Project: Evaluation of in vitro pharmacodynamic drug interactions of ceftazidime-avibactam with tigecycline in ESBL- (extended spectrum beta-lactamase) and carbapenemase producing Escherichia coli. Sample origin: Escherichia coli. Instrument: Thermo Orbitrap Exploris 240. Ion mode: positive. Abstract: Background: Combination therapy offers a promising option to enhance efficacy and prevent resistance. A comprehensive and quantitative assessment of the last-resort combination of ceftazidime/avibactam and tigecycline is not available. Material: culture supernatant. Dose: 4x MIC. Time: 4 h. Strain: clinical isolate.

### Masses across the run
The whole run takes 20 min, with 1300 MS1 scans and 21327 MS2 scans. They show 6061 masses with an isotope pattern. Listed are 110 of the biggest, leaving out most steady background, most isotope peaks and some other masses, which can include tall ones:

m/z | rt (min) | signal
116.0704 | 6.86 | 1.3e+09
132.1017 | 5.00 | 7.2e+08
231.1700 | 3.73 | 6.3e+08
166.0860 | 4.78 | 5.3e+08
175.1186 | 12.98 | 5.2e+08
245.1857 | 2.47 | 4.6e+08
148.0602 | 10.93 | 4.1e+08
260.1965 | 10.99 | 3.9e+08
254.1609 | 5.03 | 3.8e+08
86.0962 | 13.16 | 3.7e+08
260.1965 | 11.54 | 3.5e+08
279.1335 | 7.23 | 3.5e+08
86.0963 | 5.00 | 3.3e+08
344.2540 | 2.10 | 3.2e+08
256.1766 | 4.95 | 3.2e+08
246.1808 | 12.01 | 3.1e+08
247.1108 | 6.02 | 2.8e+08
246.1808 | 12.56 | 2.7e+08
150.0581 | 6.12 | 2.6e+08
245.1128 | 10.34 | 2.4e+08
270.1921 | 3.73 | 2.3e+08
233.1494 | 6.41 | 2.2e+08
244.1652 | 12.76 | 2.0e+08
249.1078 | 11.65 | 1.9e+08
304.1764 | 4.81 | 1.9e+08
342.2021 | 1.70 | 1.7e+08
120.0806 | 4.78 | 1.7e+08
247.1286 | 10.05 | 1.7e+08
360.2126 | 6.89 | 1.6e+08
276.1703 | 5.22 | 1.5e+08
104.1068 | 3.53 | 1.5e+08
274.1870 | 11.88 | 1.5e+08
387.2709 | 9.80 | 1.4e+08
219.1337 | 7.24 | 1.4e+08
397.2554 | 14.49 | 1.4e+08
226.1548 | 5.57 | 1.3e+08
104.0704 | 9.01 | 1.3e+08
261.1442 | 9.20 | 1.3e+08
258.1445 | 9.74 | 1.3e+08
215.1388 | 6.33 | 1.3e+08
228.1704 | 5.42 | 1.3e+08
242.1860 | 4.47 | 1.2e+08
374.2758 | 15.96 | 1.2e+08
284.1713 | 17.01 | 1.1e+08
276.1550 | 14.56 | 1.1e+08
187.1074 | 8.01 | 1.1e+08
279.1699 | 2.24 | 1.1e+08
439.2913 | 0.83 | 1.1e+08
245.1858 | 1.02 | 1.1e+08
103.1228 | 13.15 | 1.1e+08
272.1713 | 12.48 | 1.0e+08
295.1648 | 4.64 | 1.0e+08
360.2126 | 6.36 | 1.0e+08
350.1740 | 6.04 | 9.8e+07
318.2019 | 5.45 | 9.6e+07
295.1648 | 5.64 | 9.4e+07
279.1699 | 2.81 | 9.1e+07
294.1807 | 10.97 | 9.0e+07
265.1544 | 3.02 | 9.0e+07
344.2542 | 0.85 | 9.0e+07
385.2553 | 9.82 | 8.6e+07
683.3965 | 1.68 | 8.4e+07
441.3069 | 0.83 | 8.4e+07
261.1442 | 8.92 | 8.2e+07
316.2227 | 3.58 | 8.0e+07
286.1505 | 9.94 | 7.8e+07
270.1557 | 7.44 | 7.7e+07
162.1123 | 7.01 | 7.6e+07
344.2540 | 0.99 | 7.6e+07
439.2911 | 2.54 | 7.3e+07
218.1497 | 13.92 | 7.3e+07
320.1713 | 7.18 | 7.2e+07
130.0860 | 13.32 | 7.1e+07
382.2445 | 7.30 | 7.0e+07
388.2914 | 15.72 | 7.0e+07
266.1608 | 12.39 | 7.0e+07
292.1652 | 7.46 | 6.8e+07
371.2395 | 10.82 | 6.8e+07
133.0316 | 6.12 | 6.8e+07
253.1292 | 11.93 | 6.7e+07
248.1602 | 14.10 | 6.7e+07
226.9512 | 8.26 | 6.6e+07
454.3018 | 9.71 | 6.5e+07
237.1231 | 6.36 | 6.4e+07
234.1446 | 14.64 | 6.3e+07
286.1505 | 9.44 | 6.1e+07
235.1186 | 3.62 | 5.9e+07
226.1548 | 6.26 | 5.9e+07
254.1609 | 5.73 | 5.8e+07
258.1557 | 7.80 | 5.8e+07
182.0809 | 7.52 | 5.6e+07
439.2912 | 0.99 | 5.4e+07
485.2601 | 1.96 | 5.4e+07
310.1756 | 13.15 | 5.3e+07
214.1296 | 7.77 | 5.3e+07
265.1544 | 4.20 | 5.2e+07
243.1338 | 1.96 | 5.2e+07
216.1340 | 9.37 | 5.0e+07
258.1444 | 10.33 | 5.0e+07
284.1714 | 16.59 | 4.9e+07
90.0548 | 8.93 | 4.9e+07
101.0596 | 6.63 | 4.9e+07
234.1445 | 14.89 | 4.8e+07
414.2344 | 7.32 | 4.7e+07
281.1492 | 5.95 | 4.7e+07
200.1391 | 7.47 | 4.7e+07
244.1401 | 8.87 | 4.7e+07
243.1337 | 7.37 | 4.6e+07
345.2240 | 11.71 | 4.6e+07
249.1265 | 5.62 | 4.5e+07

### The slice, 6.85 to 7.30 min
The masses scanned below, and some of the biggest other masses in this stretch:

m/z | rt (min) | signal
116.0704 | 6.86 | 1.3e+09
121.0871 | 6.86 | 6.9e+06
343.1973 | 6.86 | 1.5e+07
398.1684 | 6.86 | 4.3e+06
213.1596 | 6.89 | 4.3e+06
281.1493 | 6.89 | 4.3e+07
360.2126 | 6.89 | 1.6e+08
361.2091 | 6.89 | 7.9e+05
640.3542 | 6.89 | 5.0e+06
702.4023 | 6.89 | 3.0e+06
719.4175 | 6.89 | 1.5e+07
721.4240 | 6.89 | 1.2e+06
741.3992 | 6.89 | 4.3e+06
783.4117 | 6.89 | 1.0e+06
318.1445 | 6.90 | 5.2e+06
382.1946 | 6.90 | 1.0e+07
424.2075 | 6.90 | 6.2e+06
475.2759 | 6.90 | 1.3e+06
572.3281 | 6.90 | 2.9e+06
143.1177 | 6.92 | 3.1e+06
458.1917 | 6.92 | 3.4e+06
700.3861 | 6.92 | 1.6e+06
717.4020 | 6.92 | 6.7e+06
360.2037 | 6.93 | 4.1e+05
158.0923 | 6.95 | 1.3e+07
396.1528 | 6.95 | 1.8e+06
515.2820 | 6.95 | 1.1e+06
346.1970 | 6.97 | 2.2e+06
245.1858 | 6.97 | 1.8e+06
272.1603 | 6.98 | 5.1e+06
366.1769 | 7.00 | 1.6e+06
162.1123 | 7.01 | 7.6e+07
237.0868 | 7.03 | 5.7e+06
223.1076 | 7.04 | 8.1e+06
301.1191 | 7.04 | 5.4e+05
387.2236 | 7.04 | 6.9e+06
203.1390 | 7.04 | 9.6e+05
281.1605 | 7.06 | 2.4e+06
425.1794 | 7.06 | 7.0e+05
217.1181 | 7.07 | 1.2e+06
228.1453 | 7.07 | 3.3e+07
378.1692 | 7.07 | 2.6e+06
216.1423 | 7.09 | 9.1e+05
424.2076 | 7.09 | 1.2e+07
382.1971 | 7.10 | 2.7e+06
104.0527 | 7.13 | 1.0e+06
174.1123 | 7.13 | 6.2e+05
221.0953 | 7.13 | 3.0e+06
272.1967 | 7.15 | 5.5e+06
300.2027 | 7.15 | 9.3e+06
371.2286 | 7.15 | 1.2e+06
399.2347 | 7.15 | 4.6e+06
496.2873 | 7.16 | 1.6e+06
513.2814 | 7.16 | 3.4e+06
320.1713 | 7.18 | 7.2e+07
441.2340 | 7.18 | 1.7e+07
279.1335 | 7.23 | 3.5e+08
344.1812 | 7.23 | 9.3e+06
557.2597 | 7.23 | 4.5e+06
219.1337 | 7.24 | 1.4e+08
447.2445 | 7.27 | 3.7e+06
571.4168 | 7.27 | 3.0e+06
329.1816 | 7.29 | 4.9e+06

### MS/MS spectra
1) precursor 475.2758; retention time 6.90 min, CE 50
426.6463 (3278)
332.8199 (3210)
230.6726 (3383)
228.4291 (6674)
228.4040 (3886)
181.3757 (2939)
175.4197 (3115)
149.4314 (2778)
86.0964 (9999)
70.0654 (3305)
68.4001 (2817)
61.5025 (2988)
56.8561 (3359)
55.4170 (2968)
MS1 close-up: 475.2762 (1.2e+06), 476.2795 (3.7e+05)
Ion formula probably C21H39N4O8+. This scan alone may not settle the call. Some main peaks are unassigned, so the spectrum may be mixed.

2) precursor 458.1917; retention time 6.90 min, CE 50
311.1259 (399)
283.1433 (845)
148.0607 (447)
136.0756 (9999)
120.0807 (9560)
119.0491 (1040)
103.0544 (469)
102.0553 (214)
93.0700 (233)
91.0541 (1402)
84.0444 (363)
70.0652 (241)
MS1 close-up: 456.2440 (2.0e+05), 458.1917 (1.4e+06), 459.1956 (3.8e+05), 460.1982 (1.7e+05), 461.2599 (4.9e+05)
Likely Phe-Tyr-Glu, NC(Cc1ccccc1)C(=O)NC(Cc1ccc(O)cc1)C(=O)NC(CCC(=O)O)C(=O)O or a close isomer (C23H27N3O7, [M+H]+). Class: Polypeptides.
Peak formulas, by exact mass:
  283.1433 C17H19N2O2+
  148.0607 C5H10NO4+
  136.0756 C8H10NO+
  120.0807 C8H10N+
  119.0491 C8H7O+
  103.0544 C8H7+
  91.0541 C7H7+

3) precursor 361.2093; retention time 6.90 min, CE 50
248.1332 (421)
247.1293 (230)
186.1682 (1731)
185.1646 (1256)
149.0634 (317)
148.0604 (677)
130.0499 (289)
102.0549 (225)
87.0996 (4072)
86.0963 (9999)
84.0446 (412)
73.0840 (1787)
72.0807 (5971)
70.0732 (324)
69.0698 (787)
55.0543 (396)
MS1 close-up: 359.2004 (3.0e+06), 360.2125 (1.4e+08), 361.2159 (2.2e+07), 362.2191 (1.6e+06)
Low-mass fragments fit 148.0604 C5H10NO4+, 86.0963 C5H12N+, 72.0807 C4H10N+, 69.0698 C5H9+. Commonly read as 86.0963 (leucine or isoleucine immonium), though other structures fit. The spectrum may be mixed.

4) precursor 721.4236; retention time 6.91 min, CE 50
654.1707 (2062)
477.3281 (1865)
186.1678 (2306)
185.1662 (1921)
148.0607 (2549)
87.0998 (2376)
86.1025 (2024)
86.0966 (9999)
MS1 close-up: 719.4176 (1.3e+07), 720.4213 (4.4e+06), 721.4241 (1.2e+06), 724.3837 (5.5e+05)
Ion formula probably C32H59N6O12+. What was isolated is the M+2 isotope of that ion.

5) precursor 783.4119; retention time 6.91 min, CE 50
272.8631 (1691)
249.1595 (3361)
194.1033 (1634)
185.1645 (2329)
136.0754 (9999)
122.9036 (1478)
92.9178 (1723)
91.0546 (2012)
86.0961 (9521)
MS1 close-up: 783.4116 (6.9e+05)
Low-mass fragments fit 136.0754 C8H10NO+, 91.0546 C7H7+, 86.0961 C5H12N+. Commonly read as 136.0754 (tyrosine immonium), 91.0546 (benzyl or tropylium), 86.0961 (leucine or isoleucine immonium), though other structures fit.

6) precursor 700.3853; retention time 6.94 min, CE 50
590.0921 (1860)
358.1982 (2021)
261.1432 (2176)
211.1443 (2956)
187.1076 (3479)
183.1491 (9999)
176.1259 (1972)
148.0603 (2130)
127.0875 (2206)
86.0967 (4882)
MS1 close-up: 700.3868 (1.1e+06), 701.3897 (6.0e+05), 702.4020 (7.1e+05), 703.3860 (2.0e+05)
Ion formula probably C31H54N7O11+.
Peak formulas, by exact mass:
  358.1982 C17H24N7O2+
  211.1443 C11H19N2O2+
  187.1076 C8H15N2O3+
  183.1491 C10H19N2O+
  148.0603 C5H10NO4+
  86.0967 C5H12N+

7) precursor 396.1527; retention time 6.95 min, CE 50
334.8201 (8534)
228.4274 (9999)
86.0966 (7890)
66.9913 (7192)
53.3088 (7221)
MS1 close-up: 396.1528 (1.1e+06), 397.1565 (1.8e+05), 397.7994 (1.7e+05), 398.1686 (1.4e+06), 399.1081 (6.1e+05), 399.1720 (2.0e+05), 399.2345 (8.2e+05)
Ion formula C16H27KN3O6+; adduct and structure open. Another ion of the same compound would help confirm this. Some main peaks are unassigned, so the spectrum may be mixed.

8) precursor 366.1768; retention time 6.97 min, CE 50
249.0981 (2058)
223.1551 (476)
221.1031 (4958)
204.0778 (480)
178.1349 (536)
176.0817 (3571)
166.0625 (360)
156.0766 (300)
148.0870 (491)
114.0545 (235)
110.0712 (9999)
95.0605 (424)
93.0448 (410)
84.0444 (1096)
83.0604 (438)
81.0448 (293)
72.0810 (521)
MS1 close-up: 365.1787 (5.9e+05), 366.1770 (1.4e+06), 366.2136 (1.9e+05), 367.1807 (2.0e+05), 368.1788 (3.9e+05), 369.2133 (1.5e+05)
Likely formula C16H25N5O6 ([M+H-H2O]+, ion C16H24N5O5+). Class: Polypeptides.
Chance of each structure:
  CC(C)C(NC(=O)C(Cc1cnc[nH]1)NC(=O)C1CCC(=O)N1)C(=O)O as [M+H]+ (in silico) (0.13)
  CC(C)C(NC(=O)C(Cc1cnc[nH]1)NC(=O)C(N)CCC(=O)O)C(=O)O as [M+H-H2O]+ (0.12)
  something else (0.75)
Peak formulas, by exact mass:
  249.0981 C11H13N4O3+
  223.1551 C11H19N4O+
  221.1031 C10H13N4O2+
  176.0817 C9H10N3O+
  148.0870 C8H10N3+
  110.0712 C5H8N3+
  95.0605 C5H7N2+
  93.0448 C5H5N2+
  84.0444 C4H6NO+
  83.0604 C4H7N2+
  72.0810 C4H10N+

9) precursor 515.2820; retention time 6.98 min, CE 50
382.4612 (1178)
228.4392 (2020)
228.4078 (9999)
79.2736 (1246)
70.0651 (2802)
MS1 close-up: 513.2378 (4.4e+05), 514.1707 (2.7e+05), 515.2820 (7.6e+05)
Ion formula C22H39N6O8+; adduct and structure open. Another ion of the same compound would help confirm this. Some main peaks are unassigned, so the spectrum may be mixed.

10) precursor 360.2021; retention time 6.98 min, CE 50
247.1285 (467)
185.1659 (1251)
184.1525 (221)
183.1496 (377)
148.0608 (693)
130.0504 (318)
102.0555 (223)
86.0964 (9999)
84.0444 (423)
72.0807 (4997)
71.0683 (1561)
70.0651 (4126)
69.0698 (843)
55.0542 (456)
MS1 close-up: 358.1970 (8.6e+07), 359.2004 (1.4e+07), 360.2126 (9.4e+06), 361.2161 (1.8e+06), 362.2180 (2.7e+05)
Ranked ion formulas (unconfirmed): C17H30NO7+ 0.36. Low-mass fragments fit 148.0608 C5H10NO4+, 86.0964 C5H12N+, 72.0807 C4H10N+, 70.0651 C4H8N+, 69.0698 C5H9+. Commonly read as 86.0964 (leucine or isoleucine immonium), 70.0651 (proline immonium), though other structures fit. The spectrum may be mixed.

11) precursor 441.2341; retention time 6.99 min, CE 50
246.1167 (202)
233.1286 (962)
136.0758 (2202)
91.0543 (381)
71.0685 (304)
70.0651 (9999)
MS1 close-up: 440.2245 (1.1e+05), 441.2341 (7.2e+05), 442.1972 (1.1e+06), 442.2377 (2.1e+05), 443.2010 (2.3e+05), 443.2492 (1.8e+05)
Likely formula C20H29N3O7 ([M+NH4]+, ion C20H33N4O7+).
Peak formulas, by exact mass:
  233.1286 C13H17N2O2+
  136.0758 C8H10NO+
  70.0651 C4H8N+

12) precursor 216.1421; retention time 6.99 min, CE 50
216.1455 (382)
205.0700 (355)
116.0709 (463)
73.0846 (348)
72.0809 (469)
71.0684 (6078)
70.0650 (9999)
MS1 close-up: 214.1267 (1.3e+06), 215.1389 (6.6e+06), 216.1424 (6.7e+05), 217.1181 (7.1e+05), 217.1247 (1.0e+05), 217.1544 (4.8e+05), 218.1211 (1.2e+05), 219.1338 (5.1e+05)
Likely H-Pro-Val-OH, CC(C)C(NC(=O)C1CCCN1)C(=O)O or a close isomer (C10H18N2O3, [M+H]+). Class: Carboxylic acids and derivatives. What was isolated is the M+1 isotope of that ion.

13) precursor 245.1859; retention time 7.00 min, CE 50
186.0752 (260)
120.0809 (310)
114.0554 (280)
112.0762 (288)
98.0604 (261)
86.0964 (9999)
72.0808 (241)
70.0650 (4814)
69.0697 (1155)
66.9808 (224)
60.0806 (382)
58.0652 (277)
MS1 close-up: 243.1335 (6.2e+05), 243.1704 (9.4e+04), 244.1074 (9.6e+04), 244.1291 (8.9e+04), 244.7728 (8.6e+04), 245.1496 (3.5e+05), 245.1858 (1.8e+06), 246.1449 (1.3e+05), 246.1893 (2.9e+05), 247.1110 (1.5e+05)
[M+H]+ of C12H24N2O3; a weak lead is H-Leu-Ile-OH, CCC(C)C(NC(=O)C(N)CC(C)C)C(=O)O or something close to it. Class: Carboxylic acids and derivatives.
Peak formulas, by exact mass:
  86.0964 C5H12N+
  70.0650 C4H8N+
  69.0697 C5H9+

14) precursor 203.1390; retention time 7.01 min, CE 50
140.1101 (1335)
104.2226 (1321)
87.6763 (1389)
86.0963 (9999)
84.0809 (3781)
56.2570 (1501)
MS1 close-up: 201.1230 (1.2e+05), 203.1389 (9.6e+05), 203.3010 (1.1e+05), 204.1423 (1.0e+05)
Ion formula C9H19N2O3+; adduct and structure open.
Peak formulas, by exact mass:
  86.0963 C5H12N+
  84.0809 C5H10N+

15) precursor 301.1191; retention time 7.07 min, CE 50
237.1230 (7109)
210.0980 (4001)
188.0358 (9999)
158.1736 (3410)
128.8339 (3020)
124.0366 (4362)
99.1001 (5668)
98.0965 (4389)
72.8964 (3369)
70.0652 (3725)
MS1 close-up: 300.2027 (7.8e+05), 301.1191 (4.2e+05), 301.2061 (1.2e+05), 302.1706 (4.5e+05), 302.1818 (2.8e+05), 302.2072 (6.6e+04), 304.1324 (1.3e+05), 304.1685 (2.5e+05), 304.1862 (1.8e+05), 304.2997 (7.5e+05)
Likely formula C11H22N2O4S ([M+Na]+, ion C11H22N2NaO4S+). Class: Carboxylic acids and derivatives. Another ion of the same compound would help confirm this.
Peak formulas, by exact mass:
  188.0358 C5H11NNaO3S+
  124.0366 C4H7NNaO2+
  98.0965 C6H12N+
  70.0652 C4H8N+

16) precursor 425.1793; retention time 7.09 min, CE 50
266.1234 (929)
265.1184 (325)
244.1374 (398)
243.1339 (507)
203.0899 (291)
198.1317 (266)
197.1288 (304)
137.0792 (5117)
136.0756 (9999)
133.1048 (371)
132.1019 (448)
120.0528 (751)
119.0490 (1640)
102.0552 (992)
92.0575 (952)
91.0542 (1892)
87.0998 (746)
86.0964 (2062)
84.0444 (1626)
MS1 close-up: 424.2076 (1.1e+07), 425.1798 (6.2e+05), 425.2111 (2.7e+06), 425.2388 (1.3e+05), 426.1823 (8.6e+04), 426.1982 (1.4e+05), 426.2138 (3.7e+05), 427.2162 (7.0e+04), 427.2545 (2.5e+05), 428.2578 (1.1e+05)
Likely formula C17H30N4O6 ([M+K]+, ion C17H30KN4O6+). Another ion of the same compound would help confirm this.
Peak formulas, by exact mass:
  243.1339 C11H19N2O4+
  136.0756 C8H10NO+
  132.1019 C6H14NO2+
  119.0490 C8H7O+
  102.0552 C4H8NO2+
  91.0542 C7H7+
  86.0964 C5H12N+
  84.0444 C4H6NO+

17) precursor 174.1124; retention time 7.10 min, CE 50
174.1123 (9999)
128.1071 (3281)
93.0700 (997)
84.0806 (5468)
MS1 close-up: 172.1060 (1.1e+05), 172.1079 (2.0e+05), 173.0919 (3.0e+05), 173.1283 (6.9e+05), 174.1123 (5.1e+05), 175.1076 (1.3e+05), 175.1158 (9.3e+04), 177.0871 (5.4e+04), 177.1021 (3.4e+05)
Likely formula C8H15NO3 ([M+H]+, ion C8H16NO3+).
Chance of each structure for C8H15NO3 [M+H]+:
  2-amino-8-oxooctanoic acid, NC(CCCCCC=O)C(=O)O (0.07)
  O=C(O)C(O)CC1CCCCN1 (in silico) (0.05)
  something else (0.88)
Peak formulas, by exact mass:
  174.1123 C8H16NO3+ precursor
  128.1071 C7H14NO+
  93.0700 C7H9+
  84.0806 C5H10N+

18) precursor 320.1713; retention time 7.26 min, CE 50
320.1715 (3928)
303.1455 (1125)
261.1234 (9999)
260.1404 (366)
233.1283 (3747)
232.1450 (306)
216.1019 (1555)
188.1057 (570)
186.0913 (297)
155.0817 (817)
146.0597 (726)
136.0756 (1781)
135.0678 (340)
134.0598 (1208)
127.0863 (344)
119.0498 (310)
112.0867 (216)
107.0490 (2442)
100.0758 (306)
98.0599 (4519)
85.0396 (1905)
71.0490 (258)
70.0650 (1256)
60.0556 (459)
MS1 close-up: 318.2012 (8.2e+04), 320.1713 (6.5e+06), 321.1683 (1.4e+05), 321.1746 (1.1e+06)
Likely formula C15H21N5O3 ([M+H]+, ion C15H22N5O3+).
Chance of each structure for C15H21N5O3 [M+H]+:
  N=C(N)NCCCC1NC(=O)C(Cc2ccc(O)cc2)NC1=O (0.50)
  something else (0.50)
Peak formulas, by exact mass:
  320.1715 C15H22N5O3+ precursor
  303.1455 C15H19N4O3+
  261.1234 C14H17N2O3+
  233.1283 C13H17N2O2+
  216.1019 C13H14NO2+
  155.0817 C7H11N2O2+
  146.0597 C9H8NO+
  136.0756 C8H10NO+
  134.0598 C8H8NO+
  107.0490 C7H7O+
  98.0599 C5H8NO+
  85.0396 C3H5N2O+
  70.0650 C4H8N+

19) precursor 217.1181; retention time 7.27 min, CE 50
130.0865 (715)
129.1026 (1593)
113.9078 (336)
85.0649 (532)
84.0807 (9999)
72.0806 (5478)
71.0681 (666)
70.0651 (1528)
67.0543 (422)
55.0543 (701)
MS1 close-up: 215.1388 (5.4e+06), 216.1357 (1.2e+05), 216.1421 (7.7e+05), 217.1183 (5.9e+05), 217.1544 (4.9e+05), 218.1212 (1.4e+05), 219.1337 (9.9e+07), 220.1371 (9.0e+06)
Likely formula C9H16N2O4 ([M+H]+, ion C9H17N2O4+). Class: Carboxylic acids and derivatives.
Chance of each structure for C9H16N2O4 [M+H]+:
  2,5-Bis(acetylamino)pentanoic acid, CC(=O)NCCCC(NC(C)=O)C(=O)O (0.05)
  6-acetamido-2-formamidohexanoic acid, CC(=O)NCCCCC(NC=O)C(=O)O (0.04)
  6-amino-2-(2-oxopropanoylamino)hexanoic acid, CC(=O)C(=O)NC(CCCCN)C(=O)O (in silico) (0.03)
  2-acetamido-6-formamidohexanoic acid, CC(=O)NC(CCCCNC=O)C(=O)O (in silico) (0.03)
  something else (0.85)
Peak formulas, by exact mass:
  130.0865 C6H12NO2+
  129.1026 C6H13N2O+
  85.0649 C5H9O+
  84.0807 C5H10N+
  72.0806 C4H10N+
  70.0651 C4H8N+
  67.0543 C5H7+
  55.0543 C4H7+

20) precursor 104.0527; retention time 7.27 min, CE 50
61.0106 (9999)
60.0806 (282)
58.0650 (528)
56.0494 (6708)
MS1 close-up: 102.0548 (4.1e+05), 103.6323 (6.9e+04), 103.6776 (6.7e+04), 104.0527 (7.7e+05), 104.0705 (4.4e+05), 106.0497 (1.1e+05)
Ion formula C4H10NS+; adduct and structure open. Possibly formed in the source.
Peak formulas, by exact mass:
  61.0106 C2H5S+
  58.0650 C3H8N+
  56.0494 C3H6N+

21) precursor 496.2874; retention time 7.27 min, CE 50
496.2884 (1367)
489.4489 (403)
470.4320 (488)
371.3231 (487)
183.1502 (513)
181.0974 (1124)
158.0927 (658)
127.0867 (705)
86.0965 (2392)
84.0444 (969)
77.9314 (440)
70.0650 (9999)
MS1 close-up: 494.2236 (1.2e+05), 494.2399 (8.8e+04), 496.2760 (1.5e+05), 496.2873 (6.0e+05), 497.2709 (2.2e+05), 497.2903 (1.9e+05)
Likely formula C22H37N7O6 ([M+H]+, ion C22H38N7O6+). Class: Polypeptides.
Chance of each structure for C22H37N7O6 [M+H]+:
  CC(C)CC(NC(=O)C1CCCN1C(=O)C1CCC(=O)N1)C(=O)NC(CCCNC(=N)N)C(=O)O (in silico) (0.12)
  CCC(C)C(NC(=O)C1CCCN1C(=O)C1CCC(=O)N1)C(=O)NC(CCCNC(=N)N)C(=O)O (in silico) (0.03)
  something else (0.85)
Peak formulas, by exact mass:
  496.2884 C22H38N7O6+ precursor
  181.0974 C9H13N2O2+
  158.0927 C6H12N3O2+
  127.0867 C6H11N2O+
  86.0965 C5H12N+
  84.0444 C4H6NO+
  70.0650 C4H8N+

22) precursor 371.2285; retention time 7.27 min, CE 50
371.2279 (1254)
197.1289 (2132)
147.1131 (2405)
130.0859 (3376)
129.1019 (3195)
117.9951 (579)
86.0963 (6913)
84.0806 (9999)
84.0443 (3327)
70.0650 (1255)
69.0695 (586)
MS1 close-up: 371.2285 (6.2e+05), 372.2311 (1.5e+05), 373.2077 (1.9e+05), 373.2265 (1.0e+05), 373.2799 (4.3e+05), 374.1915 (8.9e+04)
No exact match. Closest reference: PyroGlu-Pro-Lys, NCCCCC(NC(=O)C1CCCN1C(=O)C1CCC(=O)N1)C(=O)O ([M+H]+ 355.1976), shifted by +16.0313 (+CH4). Formula C17H30N4O5, [M+H]+. The scaffold is a hypothesis.
Peak formulas, by exact mass:
  371.2279 C17H31N4O5+ precursor
  197.1289 C10H17N2O2+
  147.1131 C6H15N2O2+
  130.0859 C6H12NO2+
  129.1019 C6H13N2O+
  86.0963 C5H12N+
  84.0806 C5H10N+
  84.0443 C4H6NO+
  70.0650 C4H8N+

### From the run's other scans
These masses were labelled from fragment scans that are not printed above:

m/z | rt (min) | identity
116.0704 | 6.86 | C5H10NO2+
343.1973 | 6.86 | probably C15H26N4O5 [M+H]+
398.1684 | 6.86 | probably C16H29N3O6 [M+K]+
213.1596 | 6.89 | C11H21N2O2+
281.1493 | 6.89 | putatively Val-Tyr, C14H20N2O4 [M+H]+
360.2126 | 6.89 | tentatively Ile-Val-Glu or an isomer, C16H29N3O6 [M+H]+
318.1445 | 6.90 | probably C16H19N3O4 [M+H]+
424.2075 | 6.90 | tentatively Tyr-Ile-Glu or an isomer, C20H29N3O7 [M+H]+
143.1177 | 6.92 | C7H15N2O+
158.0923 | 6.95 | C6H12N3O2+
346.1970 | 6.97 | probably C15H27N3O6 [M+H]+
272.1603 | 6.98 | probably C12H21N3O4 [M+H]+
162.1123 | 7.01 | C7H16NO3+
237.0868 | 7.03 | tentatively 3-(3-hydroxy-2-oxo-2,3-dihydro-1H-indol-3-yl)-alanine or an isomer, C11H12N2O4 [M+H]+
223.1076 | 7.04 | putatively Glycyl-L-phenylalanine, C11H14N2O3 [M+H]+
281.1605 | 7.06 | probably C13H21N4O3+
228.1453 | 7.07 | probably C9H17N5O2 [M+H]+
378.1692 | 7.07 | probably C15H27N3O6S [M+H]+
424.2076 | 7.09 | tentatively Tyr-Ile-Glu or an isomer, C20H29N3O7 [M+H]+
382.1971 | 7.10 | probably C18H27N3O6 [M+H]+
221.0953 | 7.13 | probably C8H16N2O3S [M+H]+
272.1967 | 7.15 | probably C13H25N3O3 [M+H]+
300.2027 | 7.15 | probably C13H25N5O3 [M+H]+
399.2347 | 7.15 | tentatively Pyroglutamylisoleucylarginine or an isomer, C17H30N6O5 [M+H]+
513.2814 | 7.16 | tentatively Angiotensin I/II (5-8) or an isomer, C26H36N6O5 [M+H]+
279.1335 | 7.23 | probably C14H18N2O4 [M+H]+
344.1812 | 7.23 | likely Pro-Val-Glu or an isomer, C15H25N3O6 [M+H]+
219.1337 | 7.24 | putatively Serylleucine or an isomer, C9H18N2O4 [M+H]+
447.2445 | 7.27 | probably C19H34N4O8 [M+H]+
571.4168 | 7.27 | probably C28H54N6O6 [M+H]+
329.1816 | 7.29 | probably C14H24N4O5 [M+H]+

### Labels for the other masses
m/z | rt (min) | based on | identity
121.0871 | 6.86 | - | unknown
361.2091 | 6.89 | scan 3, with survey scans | probably an isotope peak of 360.2126
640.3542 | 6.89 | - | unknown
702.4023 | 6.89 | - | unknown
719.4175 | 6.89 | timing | probably [2M+H]+ of the molecule that gives 360.2126 (tentatively Ile-Val-Glu or an isomer)
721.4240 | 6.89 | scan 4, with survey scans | probably an isotope peak of 719.4175
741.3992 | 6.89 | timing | probably [2M+Na]+ of the molecule that gives 360.2126 (tentatively Ile-Val-Glu or an isomer)
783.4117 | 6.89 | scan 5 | unknown
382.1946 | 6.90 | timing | probably [M+Na]+ of the molecule that gives 360.2126 (tentatively Ile-Val-Glu or an isomer)
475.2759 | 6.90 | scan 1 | tentatively C21H39N4O8+ (the spectrum may be mixed)
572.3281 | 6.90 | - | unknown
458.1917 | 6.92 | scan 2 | likely Phe-Tyr-Glu or an isomer, C23H27N3O7 [M+H]+
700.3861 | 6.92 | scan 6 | tentatively C31H54N7O11+
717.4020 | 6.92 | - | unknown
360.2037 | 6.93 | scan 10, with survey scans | probably an isotope peak of 358.1970
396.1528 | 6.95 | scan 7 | probably C16H27KN3O6+ (the spectrum may be mixed)
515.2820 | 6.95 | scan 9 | probably C22H39N6O8+ (the spectrum may be mixed)
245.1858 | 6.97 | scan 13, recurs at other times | tentatively H-Leu-Ile-OH or an isomer, C12H24N2O3 [M+H]+ (perhaps background, or a peak's tail)
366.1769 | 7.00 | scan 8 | probably C16H25N5O6 [M+H-H2O]+
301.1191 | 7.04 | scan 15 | probably C11H22N2O4S [M+Na]+
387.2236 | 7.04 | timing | probably [M+H]+ of the molecule that gives 425.1794 (C17H30N4O6)
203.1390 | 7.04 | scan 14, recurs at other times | C9H19N2O3+ (perhaps background, or a peak's tail)
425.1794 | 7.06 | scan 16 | probably C17H30N4O6 [M+K]+
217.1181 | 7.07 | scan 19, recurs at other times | probably C9H16N2O4 [M+H]+ (perhaps background, or a peak's tail)
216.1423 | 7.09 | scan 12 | perhaps an isotope peak of C10H19N2O3+
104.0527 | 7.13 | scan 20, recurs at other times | C4H10NS+ (perhaps background, or a peak's tail)
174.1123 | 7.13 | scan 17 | probably C8H15NO3 [M+H]+
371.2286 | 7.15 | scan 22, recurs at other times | probably C17H30N4O5 [M+H]+ (perhaps background, or a peak's tail)
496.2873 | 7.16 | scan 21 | probably C22H37N7O6 [M+H]+
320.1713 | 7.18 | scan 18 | probably C15H21N5O3 [M+H]+
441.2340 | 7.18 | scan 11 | probably C20H29N3O7 [M+NH4]+
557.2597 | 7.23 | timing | probably [2M+H]+ of the molecule that gives 279.1335 (C14H18N2O4)

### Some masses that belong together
- At 6.89 min, 4 masses probably come from one molecule, tentatively Ile-Val-Glu or an isomer (C16H29N3O6): 360.2126 [M+H]+, 382.1946 [M+Na]+, 719.4175 [2M+H]+ and 741.3992 [2M+Na]+.
- At 7.06 min, 2 masses probably come from one molecule, C17H30N4O6: 425.1794 [M+K]+ and 387.2236 [M+H]+.
- At 7.23 min, 2 masses probably come from one molecule, C14H18N2O4: 279.1335 [M+H]+ and 557.2597 [2M+H]+.